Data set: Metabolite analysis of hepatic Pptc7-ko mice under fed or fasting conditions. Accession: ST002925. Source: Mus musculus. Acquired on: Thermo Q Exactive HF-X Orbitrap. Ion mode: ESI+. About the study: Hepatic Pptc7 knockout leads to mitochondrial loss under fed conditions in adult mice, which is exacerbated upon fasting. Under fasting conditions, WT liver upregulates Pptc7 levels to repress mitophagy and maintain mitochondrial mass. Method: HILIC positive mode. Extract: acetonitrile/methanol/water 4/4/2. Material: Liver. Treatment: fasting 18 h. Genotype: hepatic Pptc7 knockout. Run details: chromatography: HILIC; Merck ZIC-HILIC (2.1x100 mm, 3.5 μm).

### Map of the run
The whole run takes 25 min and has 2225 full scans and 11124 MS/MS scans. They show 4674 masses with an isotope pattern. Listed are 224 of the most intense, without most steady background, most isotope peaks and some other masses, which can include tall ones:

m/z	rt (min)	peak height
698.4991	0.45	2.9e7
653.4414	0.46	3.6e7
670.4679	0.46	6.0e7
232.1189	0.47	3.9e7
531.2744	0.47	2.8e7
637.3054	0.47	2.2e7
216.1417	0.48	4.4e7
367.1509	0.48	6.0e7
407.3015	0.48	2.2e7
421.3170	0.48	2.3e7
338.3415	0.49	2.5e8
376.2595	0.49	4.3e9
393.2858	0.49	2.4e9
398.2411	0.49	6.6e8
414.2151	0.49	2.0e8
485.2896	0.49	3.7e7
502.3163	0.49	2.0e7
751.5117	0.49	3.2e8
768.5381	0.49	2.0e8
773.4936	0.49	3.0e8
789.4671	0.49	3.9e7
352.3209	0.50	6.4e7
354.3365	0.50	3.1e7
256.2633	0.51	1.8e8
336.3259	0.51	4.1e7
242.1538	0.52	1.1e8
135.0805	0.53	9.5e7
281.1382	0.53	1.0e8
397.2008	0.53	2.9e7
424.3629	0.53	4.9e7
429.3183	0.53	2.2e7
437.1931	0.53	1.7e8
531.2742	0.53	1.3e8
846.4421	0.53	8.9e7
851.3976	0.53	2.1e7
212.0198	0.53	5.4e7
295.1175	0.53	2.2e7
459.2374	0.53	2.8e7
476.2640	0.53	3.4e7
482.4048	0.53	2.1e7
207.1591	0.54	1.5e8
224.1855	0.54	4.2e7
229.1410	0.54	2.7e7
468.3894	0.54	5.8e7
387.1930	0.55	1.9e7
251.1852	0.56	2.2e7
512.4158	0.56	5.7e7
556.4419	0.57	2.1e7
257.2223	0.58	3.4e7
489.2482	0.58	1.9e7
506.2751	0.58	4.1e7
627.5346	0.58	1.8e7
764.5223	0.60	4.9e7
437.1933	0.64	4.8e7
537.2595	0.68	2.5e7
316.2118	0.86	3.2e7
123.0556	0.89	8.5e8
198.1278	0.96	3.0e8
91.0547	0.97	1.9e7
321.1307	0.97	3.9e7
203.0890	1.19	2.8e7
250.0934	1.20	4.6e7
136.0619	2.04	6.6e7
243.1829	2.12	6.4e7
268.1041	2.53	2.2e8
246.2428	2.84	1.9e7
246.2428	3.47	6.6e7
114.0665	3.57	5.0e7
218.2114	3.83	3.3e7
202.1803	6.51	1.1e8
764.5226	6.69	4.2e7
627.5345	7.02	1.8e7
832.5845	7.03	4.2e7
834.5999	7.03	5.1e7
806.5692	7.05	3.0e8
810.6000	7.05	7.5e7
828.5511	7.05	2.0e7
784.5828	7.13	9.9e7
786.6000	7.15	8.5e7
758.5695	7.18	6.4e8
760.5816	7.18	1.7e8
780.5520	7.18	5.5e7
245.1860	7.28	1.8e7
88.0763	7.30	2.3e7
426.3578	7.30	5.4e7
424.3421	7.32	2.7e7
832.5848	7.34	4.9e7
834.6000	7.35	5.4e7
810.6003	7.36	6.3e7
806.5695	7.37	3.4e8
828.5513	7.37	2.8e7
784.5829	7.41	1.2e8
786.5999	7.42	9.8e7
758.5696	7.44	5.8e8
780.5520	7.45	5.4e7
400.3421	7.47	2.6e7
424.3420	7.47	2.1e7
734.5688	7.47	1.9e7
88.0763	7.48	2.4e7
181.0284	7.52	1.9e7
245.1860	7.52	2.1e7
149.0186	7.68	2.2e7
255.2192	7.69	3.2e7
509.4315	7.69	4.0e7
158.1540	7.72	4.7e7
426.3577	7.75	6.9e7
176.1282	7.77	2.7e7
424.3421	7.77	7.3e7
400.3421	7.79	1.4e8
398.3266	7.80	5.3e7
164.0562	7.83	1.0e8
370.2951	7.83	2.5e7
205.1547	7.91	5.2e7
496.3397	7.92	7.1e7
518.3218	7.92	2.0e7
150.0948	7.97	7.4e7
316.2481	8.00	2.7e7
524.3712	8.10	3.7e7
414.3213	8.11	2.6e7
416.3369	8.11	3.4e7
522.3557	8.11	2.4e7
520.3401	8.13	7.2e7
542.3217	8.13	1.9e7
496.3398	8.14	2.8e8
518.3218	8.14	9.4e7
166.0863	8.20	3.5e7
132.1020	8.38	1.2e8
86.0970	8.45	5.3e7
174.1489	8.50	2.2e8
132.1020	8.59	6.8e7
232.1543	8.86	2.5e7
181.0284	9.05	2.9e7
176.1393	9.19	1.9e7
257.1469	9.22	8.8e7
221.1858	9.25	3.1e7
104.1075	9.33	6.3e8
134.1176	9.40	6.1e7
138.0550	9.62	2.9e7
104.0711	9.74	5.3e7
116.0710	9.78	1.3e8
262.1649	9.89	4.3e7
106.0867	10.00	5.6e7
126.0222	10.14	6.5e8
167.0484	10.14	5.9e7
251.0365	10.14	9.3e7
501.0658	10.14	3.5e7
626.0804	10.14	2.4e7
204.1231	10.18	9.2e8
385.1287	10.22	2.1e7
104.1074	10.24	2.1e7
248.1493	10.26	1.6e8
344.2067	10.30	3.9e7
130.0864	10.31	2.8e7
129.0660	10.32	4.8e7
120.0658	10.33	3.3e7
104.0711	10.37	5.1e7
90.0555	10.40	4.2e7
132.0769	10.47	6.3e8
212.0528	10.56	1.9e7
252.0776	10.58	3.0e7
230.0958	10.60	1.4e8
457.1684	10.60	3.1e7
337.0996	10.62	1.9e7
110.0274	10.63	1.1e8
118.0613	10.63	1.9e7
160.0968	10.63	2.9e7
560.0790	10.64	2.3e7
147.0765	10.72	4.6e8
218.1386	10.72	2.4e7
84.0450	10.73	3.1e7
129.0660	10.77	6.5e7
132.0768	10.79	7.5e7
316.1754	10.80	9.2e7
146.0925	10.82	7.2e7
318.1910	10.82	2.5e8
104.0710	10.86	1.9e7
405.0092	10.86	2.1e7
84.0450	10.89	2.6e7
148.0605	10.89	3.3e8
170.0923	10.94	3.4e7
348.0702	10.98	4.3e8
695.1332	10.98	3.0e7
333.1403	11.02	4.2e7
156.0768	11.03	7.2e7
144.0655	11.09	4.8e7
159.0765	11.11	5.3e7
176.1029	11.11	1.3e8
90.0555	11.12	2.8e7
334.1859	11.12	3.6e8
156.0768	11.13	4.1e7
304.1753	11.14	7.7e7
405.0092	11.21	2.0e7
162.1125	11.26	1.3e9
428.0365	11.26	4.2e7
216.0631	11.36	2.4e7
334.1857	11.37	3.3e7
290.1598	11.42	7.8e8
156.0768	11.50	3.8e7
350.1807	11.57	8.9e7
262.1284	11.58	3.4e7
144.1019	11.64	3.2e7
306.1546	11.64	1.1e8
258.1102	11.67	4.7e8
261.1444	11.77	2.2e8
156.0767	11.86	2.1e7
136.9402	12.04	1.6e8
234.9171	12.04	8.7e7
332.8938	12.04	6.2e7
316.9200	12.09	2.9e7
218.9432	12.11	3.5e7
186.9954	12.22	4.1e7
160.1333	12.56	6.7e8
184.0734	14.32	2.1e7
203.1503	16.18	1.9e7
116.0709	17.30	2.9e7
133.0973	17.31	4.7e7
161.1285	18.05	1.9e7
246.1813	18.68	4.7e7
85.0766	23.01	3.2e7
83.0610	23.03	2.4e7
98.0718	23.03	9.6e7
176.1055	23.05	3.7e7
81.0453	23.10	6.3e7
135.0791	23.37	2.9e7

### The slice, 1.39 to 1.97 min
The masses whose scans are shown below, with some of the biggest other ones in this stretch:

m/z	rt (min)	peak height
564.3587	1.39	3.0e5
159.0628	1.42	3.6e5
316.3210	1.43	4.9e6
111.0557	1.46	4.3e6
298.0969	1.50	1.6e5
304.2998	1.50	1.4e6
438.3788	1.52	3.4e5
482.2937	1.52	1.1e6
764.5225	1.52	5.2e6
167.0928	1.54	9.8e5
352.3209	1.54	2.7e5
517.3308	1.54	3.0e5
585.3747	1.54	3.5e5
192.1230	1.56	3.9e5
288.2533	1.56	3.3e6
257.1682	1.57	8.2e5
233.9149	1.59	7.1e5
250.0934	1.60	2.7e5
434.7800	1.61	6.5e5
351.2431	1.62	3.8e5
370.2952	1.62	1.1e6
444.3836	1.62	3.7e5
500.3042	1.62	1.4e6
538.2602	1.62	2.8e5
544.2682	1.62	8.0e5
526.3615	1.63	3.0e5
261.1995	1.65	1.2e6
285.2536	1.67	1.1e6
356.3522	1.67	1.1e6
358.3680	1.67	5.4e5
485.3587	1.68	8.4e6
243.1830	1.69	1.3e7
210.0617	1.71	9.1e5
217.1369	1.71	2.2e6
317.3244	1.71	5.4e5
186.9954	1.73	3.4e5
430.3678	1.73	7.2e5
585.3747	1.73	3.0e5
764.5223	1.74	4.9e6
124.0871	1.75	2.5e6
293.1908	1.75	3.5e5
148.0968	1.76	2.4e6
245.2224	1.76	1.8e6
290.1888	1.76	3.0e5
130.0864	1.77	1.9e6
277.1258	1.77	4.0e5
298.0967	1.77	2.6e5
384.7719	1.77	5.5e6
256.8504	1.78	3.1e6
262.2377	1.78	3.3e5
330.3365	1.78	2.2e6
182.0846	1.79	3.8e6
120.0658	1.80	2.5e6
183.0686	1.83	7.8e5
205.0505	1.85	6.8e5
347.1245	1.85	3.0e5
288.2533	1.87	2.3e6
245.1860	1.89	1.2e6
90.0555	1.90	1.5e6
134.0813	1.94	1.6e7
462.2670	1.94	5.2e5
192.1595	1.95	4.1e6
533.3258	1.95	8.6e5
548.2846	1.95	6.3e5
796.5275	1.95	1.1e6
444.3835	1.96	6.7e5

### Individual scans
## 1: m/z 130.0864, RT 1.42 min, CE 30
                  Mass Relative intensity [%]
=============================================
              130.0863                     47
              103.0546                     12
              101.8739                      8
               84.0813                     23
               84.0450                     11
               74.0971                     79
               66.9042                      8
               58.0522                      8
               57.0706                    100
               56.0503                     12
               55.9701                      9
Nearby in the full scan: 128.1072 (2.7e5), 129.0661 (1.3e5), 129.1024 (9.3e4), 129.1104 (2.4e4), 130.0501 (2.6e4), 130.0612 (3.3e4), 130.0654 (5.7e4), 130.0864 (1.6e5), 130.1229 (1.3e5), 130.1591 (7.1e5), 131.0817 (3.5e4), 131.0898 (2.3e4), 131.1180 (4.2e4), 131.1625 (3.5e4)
Likely formula C6H11NO2 ([M+H]+, ion C6H12NO2+). Estimated probability 0.91.
Peak formulas, by exact mass: 56.0503 C3H6N+ (loss of C3H6O2); 57.0706 C4H9+ (loss of C2H3NO2); 74.0971 C4H12N+ (loss of C2O2); 84.0450 C4H6NO+ (loss of C2H6O); 84.0813 C5H10N+ (loss of CH2O2); 130.0863 C6H12NO2+ precursor
Structure candidates for C6H11NO2 [M+H]+, most likely first: Pipecolic acid, O=C(O)C1CCCCN1: 0.18; N-(2-methylpropyl)-2-oxoacetamide, CC(C)CNC(=O)C=O: 0.04; something else: 0.78

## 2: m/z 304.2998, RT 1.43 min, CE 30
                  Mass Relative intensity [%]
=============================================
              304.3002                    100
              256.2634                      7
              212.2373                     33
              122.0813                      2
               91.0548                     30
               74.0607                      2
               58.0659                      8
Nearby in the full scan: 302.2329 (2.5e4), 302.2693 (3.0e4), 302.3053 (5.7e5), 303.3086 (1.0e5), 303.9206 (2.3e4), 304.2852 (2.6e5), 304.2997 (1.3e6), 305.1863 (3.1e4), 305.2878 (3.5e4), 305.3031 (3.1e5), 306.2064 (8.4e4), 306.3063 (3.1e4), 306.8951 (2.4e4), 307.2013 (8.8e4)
[M]+ of C21H38N: Benzododecinium, CCCCCCCCCCCC[N+](C)(C)Cc1ccccc1, or an isomer much like it. Estimated probability 0.93. Likely class: Benzene and substituted derivatives.
Peak formulas, by exact mass: 58.0659 C3H8N+; 91.0548 C7H7+; 212.2373 C14H30N+ (loss of C7H8); 304.3002 C21H38N+ precursor
Structure candidates for C21H38N [M]+, most likely first: Benzododecinium, CCCCCCCCCCCC[N+](C)(C)Cc1ccccc1: 0.47; something else: 0.53

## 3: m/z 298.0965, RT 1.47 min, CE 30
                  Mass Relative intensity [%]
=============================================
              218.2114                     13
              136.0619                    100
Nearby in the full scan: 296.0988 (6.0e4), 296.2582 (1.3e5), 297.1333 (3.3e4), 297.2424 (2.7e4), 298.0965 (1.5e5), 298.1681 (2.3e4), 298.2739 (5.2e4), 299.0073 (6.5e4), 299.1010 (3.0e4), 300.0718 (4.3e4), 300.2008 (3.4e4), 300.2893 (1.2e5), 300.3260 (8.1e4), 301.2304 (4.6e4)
Neutral formula C11H15N5O3S ([M+H]+); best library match 5'-methylthioadenosine, SMILES CSCC1OC(n2cnc3c(N)ncnc32)C(O)C1O. Class: Nucleosides, nucleotides, and analogues / 5-deoxyribonucleosides.
Peak formulas, by exact mass: 136.0619 C5H6N5+ protonated adenine

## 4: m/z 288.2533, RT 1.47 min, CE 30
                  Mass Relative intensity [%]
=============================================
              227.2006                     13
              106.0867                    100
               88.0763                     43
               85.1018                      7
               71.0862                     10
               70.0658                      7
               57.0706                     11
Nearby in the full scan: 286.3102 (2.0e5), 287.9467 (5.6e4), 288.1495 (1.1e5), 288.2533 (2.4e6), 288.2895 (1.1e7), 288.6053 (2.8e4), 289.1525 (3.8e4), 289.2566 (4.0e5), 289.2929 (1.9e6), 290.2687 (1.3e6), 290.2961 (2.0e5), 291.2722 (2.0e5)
Lauryl diethanolamide, C16H33NO3, [M+H]+, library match (level 2). SMILES CCCCCCCCCCCC(=O)N(CCO)CCO Chain, branch and double-bond positions are not determined.
Peak formulas, by exact mass: 57.0706 C4H9+; 70.0658 C4H8N+; 71.0862 C5H11+; 85.1018 C6H13+; 88.0763 C4H10NO+; 106.0867 C4H12NO2+; 227.2006 C14H27O2+ (loss of C2H7NO)

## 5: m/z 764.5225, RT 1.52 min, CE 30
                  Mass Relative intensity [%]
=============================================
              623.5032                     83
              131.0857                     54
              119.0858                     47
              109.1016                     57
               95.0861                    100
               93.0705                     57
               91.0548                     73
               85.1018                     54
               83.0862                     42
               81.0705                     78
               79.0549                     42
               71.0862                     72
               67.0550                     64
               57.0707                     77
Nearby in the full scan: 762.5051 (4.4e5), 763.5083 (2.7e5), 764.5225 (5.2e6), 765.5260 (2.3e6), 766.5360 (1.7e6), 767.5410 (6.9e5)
PE 38:6, C43H74NO8P, [M+H]+; phosphatidylethanolamine by its class-specific fragments.
Peak formulas, by exact mass: 57.0707 C4H9+; 67.0550 C5H7+; 71.0862 C5H11+; 79.0549 C6H7+; 81.0705 C6H9+; 83.0862 C6H11+; 85.1018 C6H13+; 91.0548 C7H7+; 93.0705 C7H9+; 95.0861 C7H11+; 109.1016 C8H13+; 119.0858 C9H11+; 131.0857 C10H11+

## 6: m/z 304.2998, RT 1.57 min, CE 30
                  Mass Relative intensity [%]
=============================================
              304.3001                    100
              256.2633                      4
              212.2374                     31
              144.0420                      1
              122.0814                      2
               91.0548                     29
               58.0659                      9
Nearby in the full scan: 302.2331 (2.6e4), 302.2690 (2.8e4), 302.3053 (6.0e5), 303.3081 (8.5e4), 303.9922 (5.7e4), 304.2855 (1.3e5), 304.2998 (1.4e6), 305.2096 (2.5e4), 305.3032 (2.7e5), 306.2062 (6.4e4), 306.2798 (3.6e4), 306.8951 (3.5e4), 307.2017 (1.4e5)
[M]+ of C21H38N: Benzododecinium, CCCCCCCCCCCC[N+](C)(C)Cc1ccccc1, or an isomer much like it. Estimated probability 0.94. Likely class: Benzene and substituted derivatives.
Peak formulas, by exact mass: 58.0659 C3H8N+; 91.0548 C7H7+; 212.2374 C14H30N+ (loss of C7H8); 304.3001 C21H38N+ precursor
Structure candidates for C21H38N [M]+, most likely first: Benzododecinium, CCCCCCCCCCCC[N+](C)(C)Cc1ccccc1: 0.47; something else: 0.53

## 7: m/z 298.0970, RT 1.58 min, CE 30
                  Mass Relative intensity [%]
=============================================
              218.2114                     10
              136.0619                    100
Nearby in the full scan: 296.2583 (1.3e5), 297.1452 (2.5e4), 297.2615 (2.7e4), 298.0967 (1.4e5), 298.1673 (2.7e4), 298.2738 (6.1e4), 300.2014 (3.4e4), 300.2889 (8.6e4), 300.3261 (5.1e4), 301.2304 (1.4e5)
5'-methylthioadenosine, C11H15N5O3S, [M+H]+, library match (level 2). SMILES n1cnc(N)c2ncn(C3OC(CSC)C(O)C3O)c12.
Peak formulas, by exact mass: 136.0619 C5H6N5+ protonated adenine

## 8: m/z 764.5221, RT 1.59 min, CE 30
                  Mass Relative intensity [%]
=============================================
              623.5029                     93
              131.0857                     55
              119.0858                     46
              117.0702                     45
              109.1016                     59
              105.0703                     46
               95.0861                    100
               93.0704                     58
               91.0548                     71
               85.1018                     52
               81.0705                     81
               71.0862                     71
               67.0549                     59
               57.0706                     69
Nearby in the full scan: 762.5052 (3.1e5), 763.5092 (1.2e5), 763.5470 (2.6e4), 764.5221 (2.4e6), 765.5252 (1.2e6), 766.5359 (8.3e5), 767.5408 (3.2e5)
phosphatidylethanolamine; PE 38:6; C43H74NO8P; [M+H]+. Sum composition; the individual chains are not resolved.
Peak formulas, by exact mass: 57.0706 C4H9+; 67.0549 C5H7+; 71.0862 C5H11+; 81.0705 C6H9+; 85.1018 C6H13+; 91.0548 C7H7+; 93.0704 C7H9+; 95.0861 C7H11+; 105.0703 C8H9+; 109.1016 C8H13+; 117.0702 C9H9+; 119.0858 C9H11+; 131.0857 C10H11+

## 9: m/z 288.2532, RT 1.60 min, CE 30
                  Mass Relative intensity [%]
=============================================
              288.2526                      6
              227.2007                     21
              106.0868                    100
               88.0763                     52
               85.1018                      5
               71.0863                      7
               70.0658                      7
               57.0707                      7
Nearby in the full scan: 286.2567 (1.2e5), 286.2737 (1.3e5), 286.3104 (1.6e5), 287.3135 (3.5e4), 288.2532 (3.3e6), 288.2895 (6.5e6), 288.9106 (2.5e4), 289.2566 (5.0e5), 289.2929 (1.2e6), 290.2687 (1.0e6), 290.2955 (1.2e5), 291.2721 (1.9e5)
Putatively Lauryl diethanolamide (C16H33NO3, [M+H]+): C(CC)CCCCCCCCC(=O)N(CCO)CCO Branching and double-bond position are not determined by this spectrum.
Peak formulas, by exact mass: 57.0707 C4H9+; 70.0658 C4H8N+; 71.0863 C5H11+; 85.1018 C6H13+; 88.0763 C4H10NO+; 106.0868 C4H12NO2+; 227.2007 C14H27O2+ (loss of C2H7NO); 288.2526 C16H34NO3+ precursor

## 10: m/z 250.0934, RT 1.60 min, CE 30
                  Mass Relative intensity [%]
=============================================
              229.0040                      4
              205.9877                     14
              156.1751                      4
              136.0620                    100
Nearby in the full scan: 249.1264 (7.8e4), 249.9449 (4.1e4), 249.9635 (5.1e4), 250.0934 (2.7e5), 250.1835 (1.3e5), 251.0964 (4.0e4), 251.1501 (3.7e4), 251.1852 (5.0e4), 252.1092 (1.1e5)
The ion is C10H12N5O3+. Another ion of the same compound would help confirm this. Estimated probability 0.90.
Peak formulas, by exact mass: 136.0620 C5H6N5+

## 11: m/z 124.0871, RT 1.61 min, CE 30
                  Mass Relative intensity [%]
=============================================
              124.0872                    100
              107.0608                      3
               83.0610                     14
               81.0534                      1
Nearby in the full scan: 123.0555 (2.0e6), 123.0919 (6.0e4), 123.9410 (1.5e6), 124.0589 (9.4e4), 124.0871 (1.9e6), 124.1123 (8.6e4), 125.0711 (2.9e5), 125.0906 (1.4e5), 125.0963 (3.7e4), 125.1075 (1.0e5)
The ion is C6H10N3+. Estimated probability 1.00. Likely class: Diazines.
Peak formulas, by exact mass: 83.0610 C4H7N2+ (loss of C2H3N); 107.0608 C6H7N2+ (loss of NH3); 124.0872 C6H10N3+ precursor

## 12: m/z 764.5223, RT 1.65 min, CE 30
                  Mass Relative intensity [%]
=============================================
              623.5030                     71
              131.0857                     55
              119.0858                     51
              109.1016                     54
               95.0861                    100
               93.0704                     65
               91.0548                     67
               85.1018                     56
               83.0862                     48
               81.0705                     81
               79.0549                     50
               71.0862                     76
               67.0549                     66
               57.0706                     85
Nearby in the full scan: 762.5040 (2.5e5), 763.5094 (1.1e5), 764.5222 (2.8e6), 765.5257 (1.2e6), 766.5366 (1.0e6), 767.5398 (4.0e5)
[M+H]+ of PE 38:6, C43H74NO8P (rule-based lipid annotation). Only the total of carbons and double bonds is known.
Peak formulas, by exact mass: 57.0706 C4H9+; 67.0549 C5H7+; 71.0862 C5H11+; 79.0549 C6H7+; 81.0705 C6H9+; 83.0862 C6H11+; 85.1018 C6H13+; 91.0548 C7H7+; 93.0704 C7H9+; 95.0861 C7H11+; 109.1016 C8H13+; 119.0858 C9H11+; 131.0857 C10H11+

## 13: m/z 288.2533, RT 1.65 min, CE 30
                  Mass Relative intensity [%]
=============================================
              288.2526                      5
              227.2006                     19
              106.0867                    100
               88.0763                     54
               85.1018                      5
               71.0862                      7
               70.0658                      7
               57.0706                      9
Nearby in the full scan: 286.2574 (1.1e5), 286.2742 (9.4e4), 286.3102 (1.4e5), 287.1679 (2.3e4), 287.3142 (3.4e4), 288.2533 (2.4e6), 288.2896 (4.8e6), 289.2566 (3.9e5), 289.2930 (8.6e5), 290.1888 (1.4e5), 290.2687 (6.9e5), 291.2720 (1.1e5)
Lauryl diethanolamide, C16H33NO3, [M+H]+, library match (level 2). SMILES C(CCC)CCCCCCCC(=O)N(CCO)CCO The spectrum does not place double bonds or branches.
Peak formulas, by exact mass: 57.0706 C4H9+; 70.0658 C4H8N+; 71.0862 C5H11+; 85.1018 C6H13+; 88.0763 C4H10NO+; 106.0867 C4H12NO2+; 227.2006 C14H27O2+ (loss of C2H7NO); 288.2526 C16H34NO3+ precursor

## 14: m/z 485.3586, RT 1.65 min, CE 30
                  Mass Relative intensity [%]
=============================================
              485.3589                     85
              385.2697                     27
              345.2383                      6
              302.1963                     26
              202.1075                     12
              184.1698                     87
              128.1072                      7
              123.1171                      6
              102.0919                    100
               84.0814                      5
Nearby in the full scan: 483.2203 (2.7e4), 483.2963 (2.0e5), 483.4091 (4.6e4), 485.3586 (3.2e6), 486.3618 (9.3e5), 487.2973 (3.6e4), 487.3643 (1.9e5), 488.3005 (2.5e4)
Likely formula C26H48N2O6 ([M+H]+, ion C26H49N2O6+). Estimated probability 0.99.
Peak formulas, by exact mass: 84.0814 C5H10N+; 102.0919 C5H12NO+; 123.1171 C9H15+; 128.1072 C7H14NO+; 184.1698 C11H22NO+; 202.1075 C9H16NO4+; 485.3589 C26H49N2O6+ precursor
Structure candidates for C26H48N2O6 [M+H]+, most likely first: CC1(C)CC(OC(=O)CCC(=O)OC2CC(C)(C)N(CCO)C(C)(C)C2)CC(C)(C)N1CCO: 0.49; CCON1C(C)(C)CC(OC(=O)CCC(=O)OC2CC(C)(C)N(OCC)C(C)(C)C2)CC1(C)C: 0.05; something else: 0.46

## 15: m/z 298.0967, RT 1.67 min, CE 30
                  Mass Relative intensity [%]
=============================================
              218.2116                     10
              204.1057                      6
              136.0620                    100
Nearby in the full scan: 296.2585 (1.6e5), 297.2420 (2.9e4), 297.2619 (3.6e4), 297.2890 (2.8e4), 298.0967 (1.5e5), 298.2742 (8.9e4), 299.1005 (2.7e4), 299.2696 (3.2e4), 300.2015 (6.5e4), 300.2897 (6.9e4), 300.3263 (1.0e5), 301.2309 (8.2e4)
[M+H]+ of C11H15N5O3S. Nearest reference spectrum 5'-methylthioadenosine, CSCC1OC(n2cnc3c(N)ncnc32)C(O)C1O; the fit is partial, so an isomer is as likely. Compound class: 5-deoxyribonucleosides.
Peak formulas, by exact mass: 136.0620 C5H6N5+

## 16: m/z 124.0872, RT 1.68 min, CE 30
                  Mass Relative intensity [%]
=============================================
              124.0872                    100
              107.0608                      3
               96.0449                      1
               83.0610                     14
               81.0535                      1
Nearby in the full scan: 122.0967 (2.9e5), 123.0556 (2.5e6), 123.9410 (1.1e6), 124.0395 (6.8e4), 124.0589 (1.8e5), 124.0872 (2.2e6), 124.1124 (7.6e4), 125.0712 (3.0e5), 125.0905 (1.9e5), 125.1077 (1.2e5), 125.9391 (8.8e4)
The ion is C6H10N3+. Estimated probability 0.99.
Peak formulas, by exact mass: 83.0610 C4H7N2+ (loss of C2H3N); 107.0608 C6H7N2+ (loss of NH3); 124.0872 C6H10N3+ precursor

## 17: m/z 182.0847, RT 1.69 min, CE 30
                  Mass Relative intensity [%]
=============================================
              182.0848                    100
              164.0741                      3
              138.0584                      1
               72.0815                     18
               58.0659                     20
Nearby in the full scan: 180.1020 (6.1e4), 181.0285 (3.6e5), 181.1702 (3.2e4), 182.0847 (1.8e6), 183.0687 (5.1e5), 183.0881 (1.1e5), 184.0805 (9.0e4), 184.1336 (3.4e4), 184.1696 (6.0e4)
Likely formula C6H15NO3S ([M+H]+, ion C6H16NO3S+). Estimated probability 0.97.
Peak formulas, by exact mass: 58.0659 C3H8N+; 72.0815 C4H10N+; 138.0584 C4H12NO2S+ (loss of C2H4O); 164.0741 C6H14NO2S+ (loss of H2O); 182.0848 C6H16NO3S+ precursor
Structure candidates for C6H15NO3S [M+H]+, most likely first: CN(C)CCS(=O)(=O)CCO (in silico): 0.14; something else: 0.86

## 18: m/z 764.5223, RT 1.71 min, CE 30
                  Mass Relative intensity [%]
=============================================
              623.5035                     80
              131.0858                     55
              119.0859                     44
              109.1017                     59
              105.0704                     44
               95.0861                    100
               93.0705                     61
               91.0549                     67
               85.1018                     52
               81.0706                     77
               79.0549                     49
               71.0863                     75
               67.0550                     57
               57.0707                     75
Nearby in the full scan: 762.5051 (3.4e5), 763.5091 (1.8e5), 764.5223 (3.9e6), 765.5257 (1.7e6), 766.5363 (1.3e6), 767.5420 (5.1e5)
PE 38:6, C43H74NO8P, [M+H]+; phosphatidylethanolamine by its class-specific fragments.
Peak formulas, by exact mass: 57.0707 C4H9+; 67.0550 C5H7+; 71.0863 C5H11+; 79.0549 C6H7+; 81.0706 C6H9+; 85.1018 C6H13+; 91.0549 C7H7+; 93.0705 C7H9+; 95.0861 C7H11+; 105.0704 C8H9+; 109.1017 C8H13+; 119.0859 C9H11+; 131.0858 C10H11+

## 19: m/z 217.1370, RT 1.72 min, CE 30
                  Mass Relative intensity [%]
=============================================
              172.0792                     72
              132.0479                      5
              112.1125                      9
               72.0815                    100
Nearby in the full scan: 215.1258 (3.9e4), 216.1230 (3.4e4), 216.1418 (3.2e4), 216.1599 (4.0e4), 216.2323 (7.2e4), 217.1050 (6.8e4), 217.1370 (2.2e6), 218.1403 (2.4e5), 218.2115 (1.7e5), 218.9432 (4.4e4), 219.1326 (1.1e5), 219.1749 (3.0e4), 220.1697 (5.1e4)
Tentative composition C10H21N2OS+. Estimated probability 0.90.
Peak formulas, by exact mass: 72.0815 C4H10N+; 112.1125 C7H14N+; 132.0479 C5H10NOS+ (loss of C5H11N); 172.0792 C8H14NOS+ (loss of C2H7N)

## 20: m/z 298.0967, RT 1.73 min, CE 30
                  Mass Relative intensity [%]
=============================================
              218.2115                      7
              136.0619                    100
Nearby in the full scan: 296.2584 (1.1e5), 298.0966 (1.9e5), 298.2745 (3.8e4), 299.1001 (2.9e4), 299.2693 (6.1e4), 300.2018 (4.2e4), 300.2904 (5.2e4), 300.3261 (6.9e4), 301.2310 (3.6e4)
Level 2: 5'-methylthioadenosine | C11H15N5O3S | [M+H]+ | CSCC1OC(n2cnc3c(N)ncnc32)C(O)C1O Isomers are not excluded.
Peak formulas, by exact mass: 136.0619 C5H6N5+ protonated adenine

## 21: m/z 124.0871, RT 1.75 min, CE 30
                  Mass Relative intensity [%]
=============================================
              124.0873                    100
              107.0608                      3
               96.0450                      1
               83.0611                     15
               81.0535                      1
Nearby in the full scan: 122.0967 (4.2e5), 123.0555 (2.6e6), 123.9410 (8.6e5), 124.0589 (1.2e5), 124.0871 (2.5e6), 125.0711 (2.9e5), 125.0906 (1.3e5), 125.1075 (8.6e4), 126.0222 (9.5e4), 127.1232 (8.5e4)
The ion is C6H10N3+. Estimated probability 1.00.
Peak formulas, by exact mass: 83.0611 C4H7N2+ (loss of C2H3N); 107.0608 C6H7N2+ (loss of NH3); 124.0873 C6H10N3+ precursor

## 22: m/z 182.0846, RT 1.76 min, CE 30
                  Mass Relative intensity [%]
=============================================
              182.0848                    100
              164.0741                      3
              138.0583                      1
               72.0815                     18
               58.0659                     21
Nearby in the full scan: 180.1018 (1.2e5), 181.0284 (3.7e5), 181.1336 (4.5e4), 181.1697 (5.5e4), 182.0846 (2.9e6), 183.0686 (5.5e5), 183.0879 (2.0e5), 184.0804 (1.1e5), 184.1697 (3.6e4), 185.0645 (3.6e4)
Likely formula C6H15NO3S ([M+H]+, ion C6H16NO3S+). Estimated probability 0.97.
Peak formulas, by exact mass: 58.0659 C3H8N+; 72.0815 C4H10N+; 138.0583 C4H12NO2S+ (loss of C2H4O); 164.0741 C6H14NO2S+ (loss of H2O); 182.0848 C6H16NO3S+ precursor
Structure candidates for C6H15NO3S [M+H]+, most likely first: CN(C)CCS(=O)(=O)CCO (in silico): 0.14; something else: 0.86

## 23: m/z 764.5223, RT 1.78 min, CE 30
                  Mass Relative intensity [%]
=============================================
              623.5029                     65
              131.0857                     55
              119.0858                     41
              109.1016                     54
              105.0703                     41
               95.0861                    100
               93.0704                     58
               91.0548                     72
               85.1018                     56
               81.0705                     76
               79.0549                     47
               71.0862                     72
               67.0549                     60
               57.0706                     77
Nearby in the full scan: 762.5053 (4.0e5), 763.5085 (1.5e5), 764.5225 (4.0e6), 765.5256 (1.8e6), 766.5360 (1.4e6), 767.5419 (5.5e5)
[M+H]+ of PE 38:6, C43H74NO8P (rule-based lipid annotation). Sum composition; the individual chains are not resolved.
Peak formulas, by exact mass: 57.0706 C4H9+; 67.0549 C5H7+; 71.0862 C5H11+; 79.0549 C6H7+; 81.0705 C6H9+; 85.1018 C6H13+; 91.0548 C7H7+; 93.0704 C7H9+; 95.0861 C7H11+; 105.0703 C8H9+; 109.1016 C8H13+; 119.0858 C9H11+; 131.0857 C10H11+

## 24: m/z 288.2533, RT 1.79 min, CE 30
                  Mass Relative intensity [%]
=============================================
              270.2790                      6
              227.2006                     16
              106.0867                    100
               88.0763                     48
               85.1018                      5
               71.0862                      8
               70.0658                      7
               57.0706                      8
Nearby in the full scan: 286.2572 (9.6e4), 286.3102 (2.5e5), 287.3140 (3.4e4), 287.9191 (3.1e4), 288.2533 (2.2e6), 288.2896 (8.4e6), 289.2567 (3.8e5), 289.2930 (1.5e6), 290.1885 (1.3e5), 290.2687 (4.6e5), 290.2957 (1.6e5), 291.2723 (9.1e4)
C16H33NO3, seen as [M+H]+. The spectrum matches Lauryl diethanolamide, CCCCCCCCCCCC(=O)N(CCO)CCO (MSI level 2). The spectrum does not place double bonds or branches.
Peak formulas, by exact mass: 57.0706 C4H9+; 70.0658 C4H8N+; 71.0862 C5H11+; 85.1018 C6H13+; 88.0763 C4H10NO+; 106.0867 C4H12NO2+; 227.2006 C14H27O2+ (loss of C2H7NO)

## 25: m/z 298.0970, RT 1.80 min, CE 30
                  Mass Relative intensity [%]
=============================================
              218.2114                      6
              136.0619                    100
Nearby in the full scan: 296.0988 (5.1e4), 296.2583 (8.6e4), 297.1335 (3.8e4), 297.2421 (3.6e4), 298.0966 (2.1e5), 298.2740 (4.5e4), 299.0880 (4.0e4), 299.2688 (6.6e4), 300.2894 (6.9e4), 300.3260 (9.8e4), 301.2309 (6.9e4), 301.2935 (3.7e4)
Neutral formula C11H15N5O3S ([M+H]+); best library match 5'-methylthioadenosine, SMILES CSCC1OC(n2cnc3c(N)ncnc32)C(O)C1O. Belongs to 5-deoxyribonucleosides.
Peak formulas, by exact mass: 136.0619 C5H6N5+ protonated adenine

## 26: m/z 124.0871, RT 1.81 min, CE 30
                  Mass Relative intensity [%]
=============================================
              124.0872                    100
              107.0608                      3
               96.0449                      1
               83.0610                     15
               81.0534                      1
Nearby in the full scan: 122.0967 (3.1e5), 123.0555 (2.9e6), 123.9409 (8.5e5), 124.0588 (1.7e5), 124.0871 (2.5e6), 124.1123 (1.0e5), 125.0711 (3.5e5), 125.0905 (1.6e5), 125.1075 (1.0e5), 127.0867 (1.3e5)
The ion is C6H10N3+. Estimated probability 0.99.
Peak formulas, by exact mass: 83.0610 C4H7N2+ (loss of C2H3N); 107.0608 C6H7N2+ (loss of NH3); 124.0872 C6H10N3+ precursor

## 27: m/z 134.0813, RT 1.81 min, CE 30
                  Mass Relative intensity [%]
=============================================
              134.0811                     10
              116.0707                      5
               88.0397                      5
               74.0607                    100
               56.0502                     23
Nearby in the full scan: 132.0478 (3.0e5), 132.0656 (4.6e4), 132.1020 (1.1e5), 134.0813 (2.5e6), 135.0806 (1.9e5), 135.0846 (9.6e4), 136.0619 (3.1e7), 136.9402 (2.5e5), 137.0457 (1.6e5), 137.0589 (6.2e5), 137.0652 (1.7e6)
Likely formula C5H11NO3 ([M+H]+, ion C5H12NO3+). Estimated probability 0.97.
Peak formulas, by exact mass: 56.0502 C3H6N+ (loss of C2H6O3); 74.0607 C3H8NO+ (loss of C2H4O2); 88.0397 C3H6NO2+ (loss of C2H6O); 116.0707 C5H10NO2+ (loss of H2O); 134.0811 C5H12NO3+ precursor
Structure candidates for C5H11NO3 [M+H]+, most likely first: methyl (2S,3S)-2-amino-3-hydroxybutanoate, COC(=O)C(N)C(C)O: 0.14; methyl (2S)-2-amino-4-hydroxybutanoate, COC(=O)C(N)CCO (in silico): 0.03; something else: 0.83

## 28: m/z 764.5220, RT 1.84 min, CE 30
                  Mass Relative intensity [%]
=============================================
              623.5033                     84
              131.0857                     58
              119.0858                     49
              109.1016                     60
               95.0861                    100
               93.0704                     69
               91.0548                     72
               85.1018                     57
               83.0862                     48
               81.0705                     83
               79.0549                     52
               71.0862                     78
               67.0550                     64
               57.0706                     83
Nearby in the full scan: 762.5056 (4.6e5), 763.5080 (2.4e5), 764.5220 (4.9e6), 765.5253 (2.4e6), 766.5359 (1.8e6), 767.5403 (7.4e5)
[M+H]+ of PE 38:6, C43H74NO8P (rule-based lipid annotation).
Peak formulas, by exact mass: 57.0706 C4H9+; 67.0550 C5H7+; 71.0862 C5H11+; 79.0549 C6H7+; 81.0705 C6H9+; 83.0862 C6H11+; 85.1018 C6H13+; 91.0548 C7H7+; 93.0704 C7H9+; 95.0861 C7H11+; 109.1016 C8H13+; 119.0858 C9H11+; 131.0857 C10H11+

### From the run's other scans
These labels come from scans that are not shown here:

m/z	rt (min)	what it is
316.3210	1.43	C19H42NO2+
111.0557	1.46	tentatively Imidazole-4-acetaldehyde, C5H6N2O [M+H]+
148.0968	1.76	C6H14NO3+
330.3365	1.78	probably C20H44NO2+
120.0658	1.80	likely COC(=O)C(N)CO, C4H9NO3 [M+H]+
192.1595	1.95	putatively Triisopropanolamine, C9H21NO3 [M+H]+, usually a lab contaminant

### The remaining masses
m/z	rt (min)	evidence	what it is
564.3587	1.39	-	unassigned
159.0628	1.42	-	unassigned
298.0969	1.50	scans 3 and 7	putatively 5'-methylthioadenosine, C11H15N5O3S [M+H]+
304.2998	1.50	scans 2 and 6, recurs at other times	Benzododecinium or an isomer, C21H38N [M]+, usually a lab contaminant (perhaps background, or a peak's tail)
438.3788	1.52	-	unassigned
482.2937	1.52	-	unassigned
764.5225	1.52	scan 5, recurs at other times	PE 38:6, C43H74NO8P [M+H]+ (perhaps background, or a peak's tail)
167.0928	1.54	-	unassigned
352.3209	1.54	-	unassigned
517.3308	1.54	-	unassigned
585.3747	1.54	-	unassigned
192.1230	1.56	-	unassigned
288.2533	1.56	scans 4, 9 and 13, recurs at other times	putatively Lauryl diethanolamide or an isomer, C16H33NO3 [M+H]+, usually a lab contaminant (perhaps background, or a peak's tail)
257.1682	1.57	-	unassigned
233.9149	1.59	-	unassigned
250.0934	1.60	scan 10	probably C10H12N5O3+
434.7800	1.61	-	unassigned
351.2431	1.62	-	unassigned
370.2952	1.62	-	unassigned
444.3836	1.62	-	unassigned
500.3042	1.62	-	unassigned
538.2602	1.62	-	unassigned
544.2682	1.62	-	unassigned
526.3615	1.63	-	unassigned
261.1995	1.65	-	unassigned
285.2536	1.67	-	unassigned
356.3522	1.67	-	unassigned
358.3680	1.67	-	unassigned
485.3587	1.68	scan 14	probably C26H48N2O6 [M+H]+
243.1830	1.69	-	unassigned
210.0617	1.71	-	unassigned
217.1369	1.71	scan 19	tentatively C10H21N2OS+
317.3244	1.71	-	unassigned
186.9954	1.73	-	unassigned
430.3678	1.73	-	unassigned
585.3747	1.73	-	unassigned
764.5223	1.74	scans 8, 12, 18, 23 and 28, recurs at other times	PE 38:6, C43H74NO8P [M+H]+ (perhaps background, or a peak's tail)
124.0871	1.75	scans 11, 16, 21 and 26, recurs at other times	C6H10N3+ (perhaps background, or a peak's tail)
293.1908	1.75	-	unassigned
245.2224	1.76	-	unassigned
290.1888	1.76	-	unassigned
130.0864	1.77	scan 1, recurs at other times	probably C6H11NO2 [M+H]+ (perhaps background, or a peak's tail)
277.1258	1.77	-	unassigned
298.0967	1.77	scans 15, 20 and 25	putatively 5'-methylthioadenosine, C11H15N5O3S [M+H]+
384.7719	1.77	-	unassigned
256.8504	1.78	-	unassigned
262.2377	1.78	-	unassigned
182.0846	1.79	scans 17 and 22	probably C6H15NO3S [M+H]+
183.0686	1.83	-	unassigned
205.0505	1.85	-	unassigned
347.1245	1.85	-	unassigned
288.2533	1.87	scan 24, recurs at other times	putatively Lauryl diethanolamide or an isomer, C16H33NO3 [M+H]+, usually a lab contaminant (perhaps background, or a peak's tail)
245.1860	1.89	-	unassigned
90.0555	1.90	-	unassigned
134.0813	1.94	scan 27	probably C5H11NO3 [M+H]+
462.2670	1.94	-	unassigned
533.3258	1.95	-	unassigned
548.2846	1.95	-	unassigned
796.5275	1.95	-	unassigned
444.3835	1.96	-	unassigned